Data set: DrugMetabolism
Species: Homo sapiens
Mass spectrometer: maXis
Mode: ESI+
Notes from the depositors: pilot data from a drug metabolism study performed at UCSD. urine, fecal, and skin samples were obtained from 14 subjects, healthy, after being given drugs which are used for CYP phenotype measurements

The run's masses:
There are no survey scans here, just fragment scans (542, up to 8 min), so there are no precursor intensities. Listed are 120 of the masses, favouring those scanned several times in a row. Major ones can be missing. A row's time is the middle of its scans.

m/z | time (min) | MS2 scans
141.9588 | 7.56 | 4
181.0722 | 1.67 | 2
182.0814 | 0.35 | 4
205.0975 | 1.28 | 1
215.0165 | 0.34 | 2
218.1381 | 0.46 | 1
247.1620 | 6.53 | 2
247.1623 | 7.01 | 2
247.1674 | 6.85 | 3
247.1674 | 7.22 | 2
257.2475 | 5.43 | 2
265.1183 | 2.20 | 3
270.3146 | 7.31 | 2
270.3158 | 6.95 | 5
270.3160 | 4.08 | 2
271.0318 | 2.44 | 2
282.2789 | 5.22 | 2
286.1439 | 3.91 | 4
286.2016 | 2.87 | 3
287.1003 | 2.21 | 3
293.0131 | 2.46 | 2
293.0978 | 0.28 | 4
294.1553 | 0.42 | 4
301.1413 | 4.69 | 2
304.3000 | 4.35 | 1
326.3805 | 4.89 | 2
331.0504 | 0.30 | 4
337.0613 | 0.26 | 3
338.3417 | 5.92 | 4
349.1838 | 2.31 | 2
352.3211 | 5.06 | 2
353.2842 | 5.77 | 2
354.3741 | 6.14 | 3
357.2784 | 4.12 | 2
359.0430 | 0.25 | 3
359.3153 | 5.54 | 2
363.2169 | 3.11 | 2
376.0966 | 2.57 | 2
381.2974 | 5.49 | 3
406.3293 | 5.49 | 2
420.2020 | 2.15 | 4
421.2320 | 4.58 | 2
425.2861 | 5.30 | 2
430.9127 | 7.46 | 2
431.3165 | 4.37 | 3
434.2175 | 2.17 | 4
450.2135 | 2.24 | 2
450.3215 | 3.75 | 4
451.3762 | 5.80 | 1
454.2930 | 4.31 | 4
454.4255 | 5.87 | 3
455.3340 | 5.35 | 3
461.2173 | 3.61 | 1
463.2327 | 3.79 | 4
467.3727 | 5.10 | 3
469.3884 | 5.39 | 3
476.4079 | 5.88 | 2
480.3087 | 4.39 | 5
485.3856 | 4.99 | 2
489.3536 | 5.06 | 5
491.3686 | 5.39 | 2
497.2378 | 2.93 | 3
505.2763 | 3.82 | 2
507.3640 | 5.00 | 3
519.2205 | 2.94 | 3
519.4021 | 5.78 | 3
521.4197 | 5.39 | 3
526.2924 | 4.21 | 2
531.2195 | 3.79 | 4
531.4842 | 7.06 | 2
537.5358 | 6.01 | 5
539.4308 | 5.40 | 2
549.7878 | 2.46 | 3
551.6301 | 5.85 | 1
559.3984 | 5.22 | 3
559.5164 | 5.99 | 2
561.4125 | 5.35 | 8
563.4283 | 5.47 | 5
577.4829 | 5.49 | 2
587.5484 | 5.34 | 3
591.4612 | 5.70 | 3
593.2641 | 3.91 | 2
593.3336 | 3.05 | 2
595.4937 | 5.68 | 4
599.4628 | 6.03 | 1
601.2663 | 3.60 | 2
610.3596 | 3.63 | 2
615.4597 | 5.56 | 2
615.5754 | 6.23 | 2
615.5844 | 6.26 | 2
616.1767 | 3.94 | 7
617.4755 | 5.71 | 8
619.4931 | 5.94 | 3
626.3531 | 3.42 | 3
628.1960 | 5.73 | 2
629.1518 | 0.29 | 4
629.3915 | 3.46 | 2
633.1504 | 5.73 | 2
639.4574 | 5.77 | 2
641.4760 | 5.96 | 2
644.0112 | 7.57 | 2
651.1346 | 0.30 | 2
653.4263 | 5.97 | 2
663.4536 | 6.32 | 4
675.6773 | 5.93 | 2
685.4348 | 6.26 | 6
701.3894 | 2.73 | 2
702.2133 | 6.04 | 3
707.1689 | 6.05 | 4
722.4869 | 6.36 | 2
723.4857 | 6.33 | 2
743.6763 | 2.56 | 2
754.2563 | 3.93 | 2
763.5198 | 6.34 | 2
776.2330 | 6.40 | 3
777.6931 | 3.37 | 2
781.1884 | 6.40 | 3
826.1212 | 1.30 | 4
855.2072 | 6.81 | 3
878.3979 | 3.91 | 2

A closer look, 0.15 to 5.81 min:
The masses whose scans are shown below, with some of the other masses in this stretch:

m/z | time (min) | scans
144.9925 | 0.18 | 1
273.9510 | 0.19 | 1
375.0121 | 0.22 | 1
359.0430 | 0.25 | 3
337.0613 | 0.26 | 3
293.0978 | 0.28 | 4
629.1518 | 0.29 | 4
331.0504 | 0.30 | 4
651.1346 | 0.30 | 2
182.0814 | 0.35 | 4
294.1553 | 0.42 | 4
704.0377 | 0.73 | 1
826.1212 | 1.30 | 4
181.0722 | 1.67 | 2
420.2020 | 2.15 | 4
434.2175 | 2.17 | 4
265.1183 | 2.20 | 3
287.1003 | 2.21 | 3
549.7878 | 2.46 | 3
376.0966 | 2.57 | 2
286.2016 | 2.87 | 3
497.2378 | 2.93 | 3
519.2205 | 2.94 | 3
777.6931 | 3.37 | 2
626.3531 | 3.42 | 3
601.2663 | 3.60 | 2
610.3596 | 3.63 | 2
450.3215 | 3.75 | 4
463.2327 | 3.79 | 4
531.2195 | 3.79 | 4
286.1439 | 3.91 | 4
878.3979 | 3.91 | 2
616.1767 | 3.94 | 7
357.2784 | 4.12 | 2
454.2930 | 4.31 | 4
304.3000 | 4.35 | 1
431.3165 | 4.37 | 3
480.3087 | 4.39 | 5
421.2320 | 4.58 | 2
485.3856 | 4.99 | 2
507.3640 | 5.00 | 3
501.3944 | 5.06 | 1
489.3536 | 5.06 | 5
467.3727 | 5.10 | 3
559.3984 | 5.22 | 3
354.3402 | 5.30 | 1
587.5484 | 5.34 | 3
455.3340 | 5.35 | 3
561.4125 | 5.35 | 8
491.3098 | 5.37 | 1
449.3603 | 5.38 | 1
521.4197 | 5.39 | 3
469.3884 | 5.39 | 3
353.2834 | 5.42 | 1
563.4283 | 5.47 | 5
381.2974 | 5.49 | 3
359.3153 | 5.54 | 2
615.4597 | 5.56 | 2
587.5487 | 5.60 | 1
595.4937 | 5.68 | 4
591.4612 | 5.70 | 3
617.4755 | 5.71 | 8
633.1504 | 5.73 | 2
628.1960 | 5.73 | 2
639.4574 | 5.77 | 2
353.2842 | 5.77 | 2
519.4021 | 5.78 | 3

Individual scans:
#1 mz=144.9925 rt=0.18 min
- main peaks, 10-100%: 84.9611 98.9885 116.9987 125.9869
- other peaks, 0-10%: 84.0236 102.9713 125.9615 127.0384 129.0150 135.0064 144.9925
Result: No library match. No confident formula. Precursor loses CO to 116.9987, CH2O2 to 98.9885.

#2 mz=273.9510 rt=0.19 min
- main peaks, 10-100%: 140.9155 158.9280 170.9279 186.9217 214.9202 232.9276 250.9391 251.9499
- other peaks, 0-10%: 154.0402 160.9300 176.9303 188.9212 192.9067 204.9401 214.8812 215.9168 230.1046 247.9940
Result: Reads as inorganic or metal-containing ion.

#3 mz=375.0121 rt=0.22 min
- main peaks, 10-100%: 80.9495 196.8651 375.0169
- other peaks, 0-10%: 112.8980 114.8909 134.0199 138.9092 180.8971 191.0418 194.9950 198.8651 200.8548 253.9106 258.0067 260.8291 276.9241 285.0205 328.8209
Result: Reads as inorganic or metal-containing ion.

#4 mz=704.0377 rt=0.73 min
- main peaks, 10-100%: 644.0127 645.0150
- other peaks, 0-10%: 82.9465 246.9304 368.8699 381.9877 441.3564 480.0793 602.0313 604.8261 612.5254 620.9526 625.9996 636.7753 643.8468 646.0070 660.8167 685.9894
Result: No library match. Ranked ion formulas (unconfirmed): C20H23F3KN3O17P+ 0.50.

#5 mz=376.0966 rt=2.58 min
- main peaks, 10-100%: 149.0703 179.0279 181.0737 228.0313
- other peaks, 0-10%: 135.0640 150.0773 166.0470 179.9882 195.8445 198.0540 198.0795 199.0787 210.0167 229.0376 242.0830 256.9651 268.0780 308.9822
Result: [M+H]+ of C17H17N3O5S: COc1ccc2nc(S(=O)Cc3ncc(C(=O)O)c(OC)c3C)[nH]c2c1.

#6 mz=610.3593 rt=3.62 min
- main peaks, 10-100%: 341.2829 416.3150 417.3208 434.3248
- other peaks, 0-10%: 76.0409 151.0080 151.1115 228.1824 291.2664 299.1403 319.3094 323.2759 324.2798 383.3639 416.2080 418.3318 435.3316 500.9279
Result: Tentative composition C32H52NO10+.
Peak assignments:
- 323.2759 = C24H35+

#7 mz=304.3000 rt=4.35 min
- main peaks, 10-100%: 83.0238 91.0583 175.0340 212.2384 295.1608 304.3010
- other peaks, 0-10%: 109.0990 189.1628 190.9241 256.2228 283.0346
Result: Tentative composition C21H38N+.

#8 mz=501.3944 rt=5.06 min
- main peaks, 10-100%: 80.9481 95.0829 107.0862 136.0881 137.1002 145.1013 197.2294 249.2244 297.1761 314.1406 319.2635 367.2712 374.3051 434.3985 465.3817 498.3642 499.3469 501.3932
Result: Tentative composition C32H53O4+.

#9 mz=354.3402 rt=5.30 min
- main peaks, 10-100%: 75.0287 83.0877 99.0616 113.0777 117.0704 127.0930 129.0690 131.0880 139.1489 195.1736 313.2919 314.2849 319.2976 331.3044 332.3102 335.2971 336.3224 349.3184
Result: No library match. No confident formula. Low-mass fragments fit 139.1489 C10H19+, 117.0704 C9H9+.

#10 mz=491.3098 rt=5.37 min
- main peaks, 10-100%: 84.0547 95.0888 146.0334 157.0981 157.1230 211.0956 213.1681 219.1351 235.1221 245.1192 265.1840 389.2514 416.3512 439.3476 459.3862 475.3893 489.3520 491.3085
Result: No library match. No confident formula. Low-mass fragments fit 157.1230 C9H17O2+, 157.0981 C7H13N2O2+.

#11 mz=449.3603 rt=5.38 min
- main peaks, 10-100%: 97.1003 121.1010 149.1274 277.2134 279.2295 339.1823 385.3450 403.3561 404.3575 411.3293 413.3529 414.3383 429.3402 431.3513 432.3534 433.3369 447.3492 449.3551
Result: Tentative composition C28H49O4+. A better scan would help confirm this.

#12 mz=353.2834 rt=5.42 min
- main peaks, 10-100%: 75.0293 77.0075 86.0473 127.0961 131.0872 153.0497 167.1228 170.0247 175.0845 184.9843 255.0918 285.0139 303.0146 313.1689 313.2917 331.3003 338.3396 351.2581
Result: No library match. No confident formula.

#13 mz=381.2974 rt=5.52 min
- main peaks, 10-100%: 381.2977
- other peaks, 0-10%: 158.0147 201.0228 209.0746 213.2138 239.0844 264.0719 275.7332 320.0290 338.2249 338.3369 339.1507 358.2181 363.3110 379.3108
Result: The ion is C21H42NaO4+. Another ion of the same compound would help confirm this.

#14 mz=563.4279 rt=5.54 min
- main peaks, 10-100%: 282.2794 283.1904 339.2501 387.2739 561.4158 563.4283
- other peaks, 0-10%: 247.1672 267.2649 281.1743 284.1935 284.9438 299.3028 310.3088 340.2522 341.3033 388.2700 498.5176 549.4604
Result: Tentative composition C32H60NaO6+. A better scan would help confirm this.

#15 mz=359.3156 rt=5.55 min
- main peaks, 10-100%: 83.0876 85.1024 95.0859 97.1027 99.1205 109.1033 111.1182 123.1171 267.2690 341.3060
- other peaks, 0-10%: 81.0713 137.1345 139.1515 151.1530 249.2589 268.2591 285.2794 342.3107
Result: Tentatively the lipid MG 18:0 (C21H42O4, [M+H]+). A better scan would help confirm this.
Peak assignments:
- 85.1024 = C6H13+
- 95.0859 = C7H11+
- 111.1182 = C8H15+
- 123.1171 = C9H15+
- 249.2589 = C18H33+
- 267.2690 = C18H35O+ (loss of C3H8O3)
- 285.2794 = C18H37O2+ (loss of C3H6O2)
- 341.3060 = C21H41O3+ (loss of H2O)

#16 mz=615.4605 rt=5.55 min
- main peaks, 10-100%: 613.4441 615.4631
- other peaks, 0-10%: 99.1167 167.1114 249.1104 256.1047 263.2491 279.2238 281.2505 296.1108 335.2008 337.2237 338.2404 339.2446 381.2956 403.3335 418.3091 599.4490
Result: Tentative composition C36H64NaO6+. A better scan would help confirm this.

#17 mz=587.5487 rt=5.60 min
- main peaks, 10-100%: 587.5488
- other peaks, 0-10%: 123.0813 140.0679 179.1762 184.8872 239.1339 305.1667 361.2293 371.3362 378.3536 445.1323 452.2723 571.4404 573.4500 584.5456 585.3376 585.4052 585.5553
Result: The ion is C36H72N2NaO2+. Another ion of the same compound would help confirm this.

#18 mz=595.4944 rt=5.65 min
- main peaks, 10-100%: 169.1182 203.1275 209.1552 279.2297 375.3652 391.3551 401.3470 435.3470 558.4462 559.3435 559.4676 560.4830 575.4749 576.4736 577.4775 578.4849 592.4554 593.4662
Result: The ion is C36H67O6+. A better scan would help confirm this.

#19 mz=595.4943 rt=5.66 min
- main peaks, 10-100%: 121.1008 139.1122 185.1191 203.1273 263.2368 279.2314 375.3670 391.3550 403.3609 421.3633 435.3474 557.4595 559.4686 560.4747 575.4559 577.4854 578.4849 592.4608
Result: Tentative composition C36H67O6+.

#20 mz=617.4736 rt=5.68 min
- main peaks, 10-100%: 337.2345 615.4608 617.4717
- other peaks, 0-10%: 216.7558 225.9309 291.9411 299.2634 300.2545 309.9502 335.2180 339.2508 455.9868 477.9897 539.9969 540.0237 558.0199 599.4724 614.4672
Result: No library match. Ranked ion formulas (unconfirmed): C33H65N2O8+ 0.09.

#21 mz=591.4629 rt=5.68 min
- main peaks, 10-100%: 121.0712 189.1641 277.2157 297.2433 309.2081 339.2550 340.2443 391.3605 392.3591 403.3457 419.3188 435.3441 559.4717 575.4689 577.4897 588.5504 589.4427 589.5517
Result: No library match. No confident formula.

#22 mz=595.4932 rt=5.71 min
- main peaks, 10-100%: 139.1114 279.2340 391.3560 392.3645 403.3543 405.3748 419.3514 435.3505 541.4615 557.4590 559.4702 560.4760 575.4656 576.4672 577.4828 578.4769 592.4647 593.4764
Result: Tentative composition C36H67O6+.

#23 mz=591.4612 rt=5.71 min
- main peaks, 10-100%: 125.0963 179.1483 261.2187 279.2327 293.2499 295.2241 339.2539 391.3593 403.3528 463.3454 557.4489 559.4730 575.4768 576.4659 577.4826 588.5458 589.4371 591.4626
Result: Tentative composition C36H63O6+.

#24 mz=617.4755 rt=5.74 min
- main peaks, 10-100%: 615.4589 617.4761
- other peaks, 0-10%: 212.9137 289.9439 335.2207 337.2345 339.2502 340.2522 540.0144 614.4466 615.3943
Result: Tentative composition C36H66NaO6+. Another ion of the same compound would help confirm this.

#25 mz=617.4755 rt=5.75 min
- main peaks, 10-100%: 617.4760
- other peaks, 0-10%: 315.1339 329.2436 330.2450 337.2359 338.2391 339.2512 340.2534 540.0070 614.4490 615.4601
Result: C36H66NaO6+; most likely C36H66O6 as [M+Na]+. No structure assigned.

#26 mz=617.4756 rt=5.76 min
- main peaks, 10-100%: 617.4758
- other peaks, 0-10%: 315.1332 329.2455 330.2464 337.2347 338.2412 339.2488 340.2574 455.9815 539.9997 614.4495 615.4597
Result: Tentative composition C36H66NaO6+. Another ion of the same compound would help confirm this.

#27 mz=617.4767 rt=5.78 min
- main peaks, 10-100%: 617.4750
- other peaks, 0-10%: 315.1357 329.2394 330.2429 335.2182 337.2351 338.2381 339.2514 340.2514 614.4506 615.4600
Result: C36H66NaO6+; most likely C36H66O6 as [M+Na]+. No structure assigned.

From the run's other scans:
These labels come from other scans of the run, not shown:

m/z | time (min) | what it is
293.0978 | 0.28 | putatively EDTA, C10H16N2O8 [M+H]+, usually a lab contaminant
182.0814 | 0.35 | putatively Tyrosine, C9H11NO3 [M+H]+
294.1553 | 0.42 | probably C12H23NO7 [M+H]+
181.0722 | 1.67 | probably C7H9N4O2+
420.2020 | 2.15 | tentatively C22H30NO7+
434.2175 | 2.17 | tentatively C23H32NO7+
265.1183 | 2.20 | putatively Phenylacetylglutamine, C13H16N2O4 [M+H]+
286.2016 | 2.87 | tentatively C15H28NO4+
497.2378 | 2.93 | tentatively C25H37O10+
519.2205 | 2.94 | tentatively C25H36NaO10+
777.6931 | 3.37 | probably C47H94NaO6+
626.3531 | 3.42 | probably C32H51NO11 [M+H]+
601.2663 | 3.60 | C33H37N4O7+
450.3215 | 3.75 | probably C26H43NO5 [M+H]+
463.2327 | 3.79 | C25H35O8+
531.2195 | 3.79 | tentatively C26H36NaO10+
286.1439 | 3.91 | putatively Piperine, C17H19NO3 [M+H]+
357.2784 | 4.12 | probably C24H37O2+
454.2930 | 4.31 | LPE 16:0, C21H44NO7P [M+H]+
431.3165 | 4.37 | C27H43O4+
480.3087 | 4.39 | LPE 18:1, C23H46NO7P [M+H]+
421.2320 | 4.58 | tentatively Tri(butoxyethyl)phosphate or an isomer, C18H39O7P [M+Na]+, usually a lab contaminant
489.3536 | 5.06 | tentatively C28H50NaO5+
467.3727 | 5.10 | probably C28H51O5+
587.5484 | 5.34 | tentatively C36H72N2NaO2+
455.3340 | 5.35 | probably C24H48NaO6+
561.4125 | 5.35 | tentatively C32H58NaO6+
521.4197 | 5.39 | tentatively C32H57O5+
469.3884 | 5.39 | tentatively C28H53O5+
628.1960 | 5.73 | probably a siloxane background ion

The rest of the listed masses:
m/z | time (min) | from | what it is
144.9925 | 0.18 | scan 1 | unknown
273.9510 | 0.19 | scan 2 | probably an inorganic or metal-containing ion
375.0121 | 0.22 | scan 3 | probably an inorganic or metal-containing ion
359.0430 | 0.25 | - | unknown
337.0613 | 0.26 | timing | probably [M+2Na-H]+ of the molecule that gives 293.0978 (putatively EDTA), usually a lab contaminant
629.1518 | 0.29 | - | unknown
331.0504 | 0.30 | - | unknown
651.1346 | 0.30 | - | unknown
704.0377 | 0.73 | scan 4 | unknown
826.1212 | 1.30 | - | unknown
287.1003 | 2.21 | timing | probably [M+Na]+ of the molecule that gives 265.1183 (putatively Phenylacetylglutamine)
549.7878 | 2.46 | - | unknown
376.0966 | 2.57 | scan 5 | likely COc1ccc2nc(S(=O)Cc3ncc(C(=O)O)c(OC)c3C)[nH]c2c1, C17H17N3O5S [M+H]+
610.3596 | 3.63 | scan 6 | tentatively C32H52NO10+
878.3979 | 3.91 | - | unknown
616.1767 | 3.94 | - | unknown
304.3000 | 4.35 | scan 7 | tentatively C21H38N+
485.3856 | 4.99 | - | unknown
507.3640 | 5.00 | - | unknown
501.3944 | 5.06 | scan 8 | tentatively C32H53O4+
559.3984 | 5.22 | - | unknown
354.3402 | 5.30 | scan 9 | unknown
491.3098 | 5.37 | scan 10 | unknown
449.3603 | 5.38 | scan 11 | tentatively C28H49O4+
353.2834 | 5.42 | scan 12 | unknown
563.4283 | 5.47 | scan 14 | tentatively C32H60NaO6+
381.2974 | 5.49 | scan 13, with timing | probably [M+Na]+ of the molecule that gives 359.3153 (tentatively MG 18:0)
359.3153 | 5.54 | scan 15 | tentatively MG 18:0, C21H42O4 [M+H]+
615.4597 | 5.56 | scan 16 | tentatively C36H64NaO6+
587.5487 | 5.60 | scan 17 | probably C36H72N2NaO2+
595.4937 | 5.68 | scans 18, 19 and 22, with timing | probably [M+H]+ of the molecule that gives 617.4755 (C36H66O6)
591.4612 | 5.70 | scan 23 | tentatively C36H63O6+
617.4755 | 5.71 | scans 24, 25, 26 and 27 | probably C36H66O6 [M+Na]+
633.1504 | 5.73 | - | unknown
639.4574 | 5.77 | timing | probably [M+2Na-H]+ of the molecule that gives 617.4755 (C36H66O6)
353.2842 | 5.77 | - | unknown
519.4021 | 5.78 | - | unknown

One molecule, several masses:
- At 0.28 min, 2 masses probably come from one molecule, putatively EDTA (C10H16N2O8), usually a lab contaminant: 293.0978 [M+H]+ and 337.0613 [M+2Na-H]+.
- At 2.20 min, 2 masses probably come from one molecule, putatively Phenylacetylglutamine (C13H16N2O4): 265.1183 [M+H]+ and 287.1003 [M+Na]+.
- At 5.54 min, 2 masses probably come from one molecule, tentatively MG 18:0 (C21H42O4): 359.3153 [M+H]+ and 381.2974 [M+Na]+.
- At 5.71 min, 3 masses probably come from one molecule, C36H66O6: 617.4755 [M+Na]+, 595.4937 [M+H]+ and 639.4574 [M+2Na-H]+.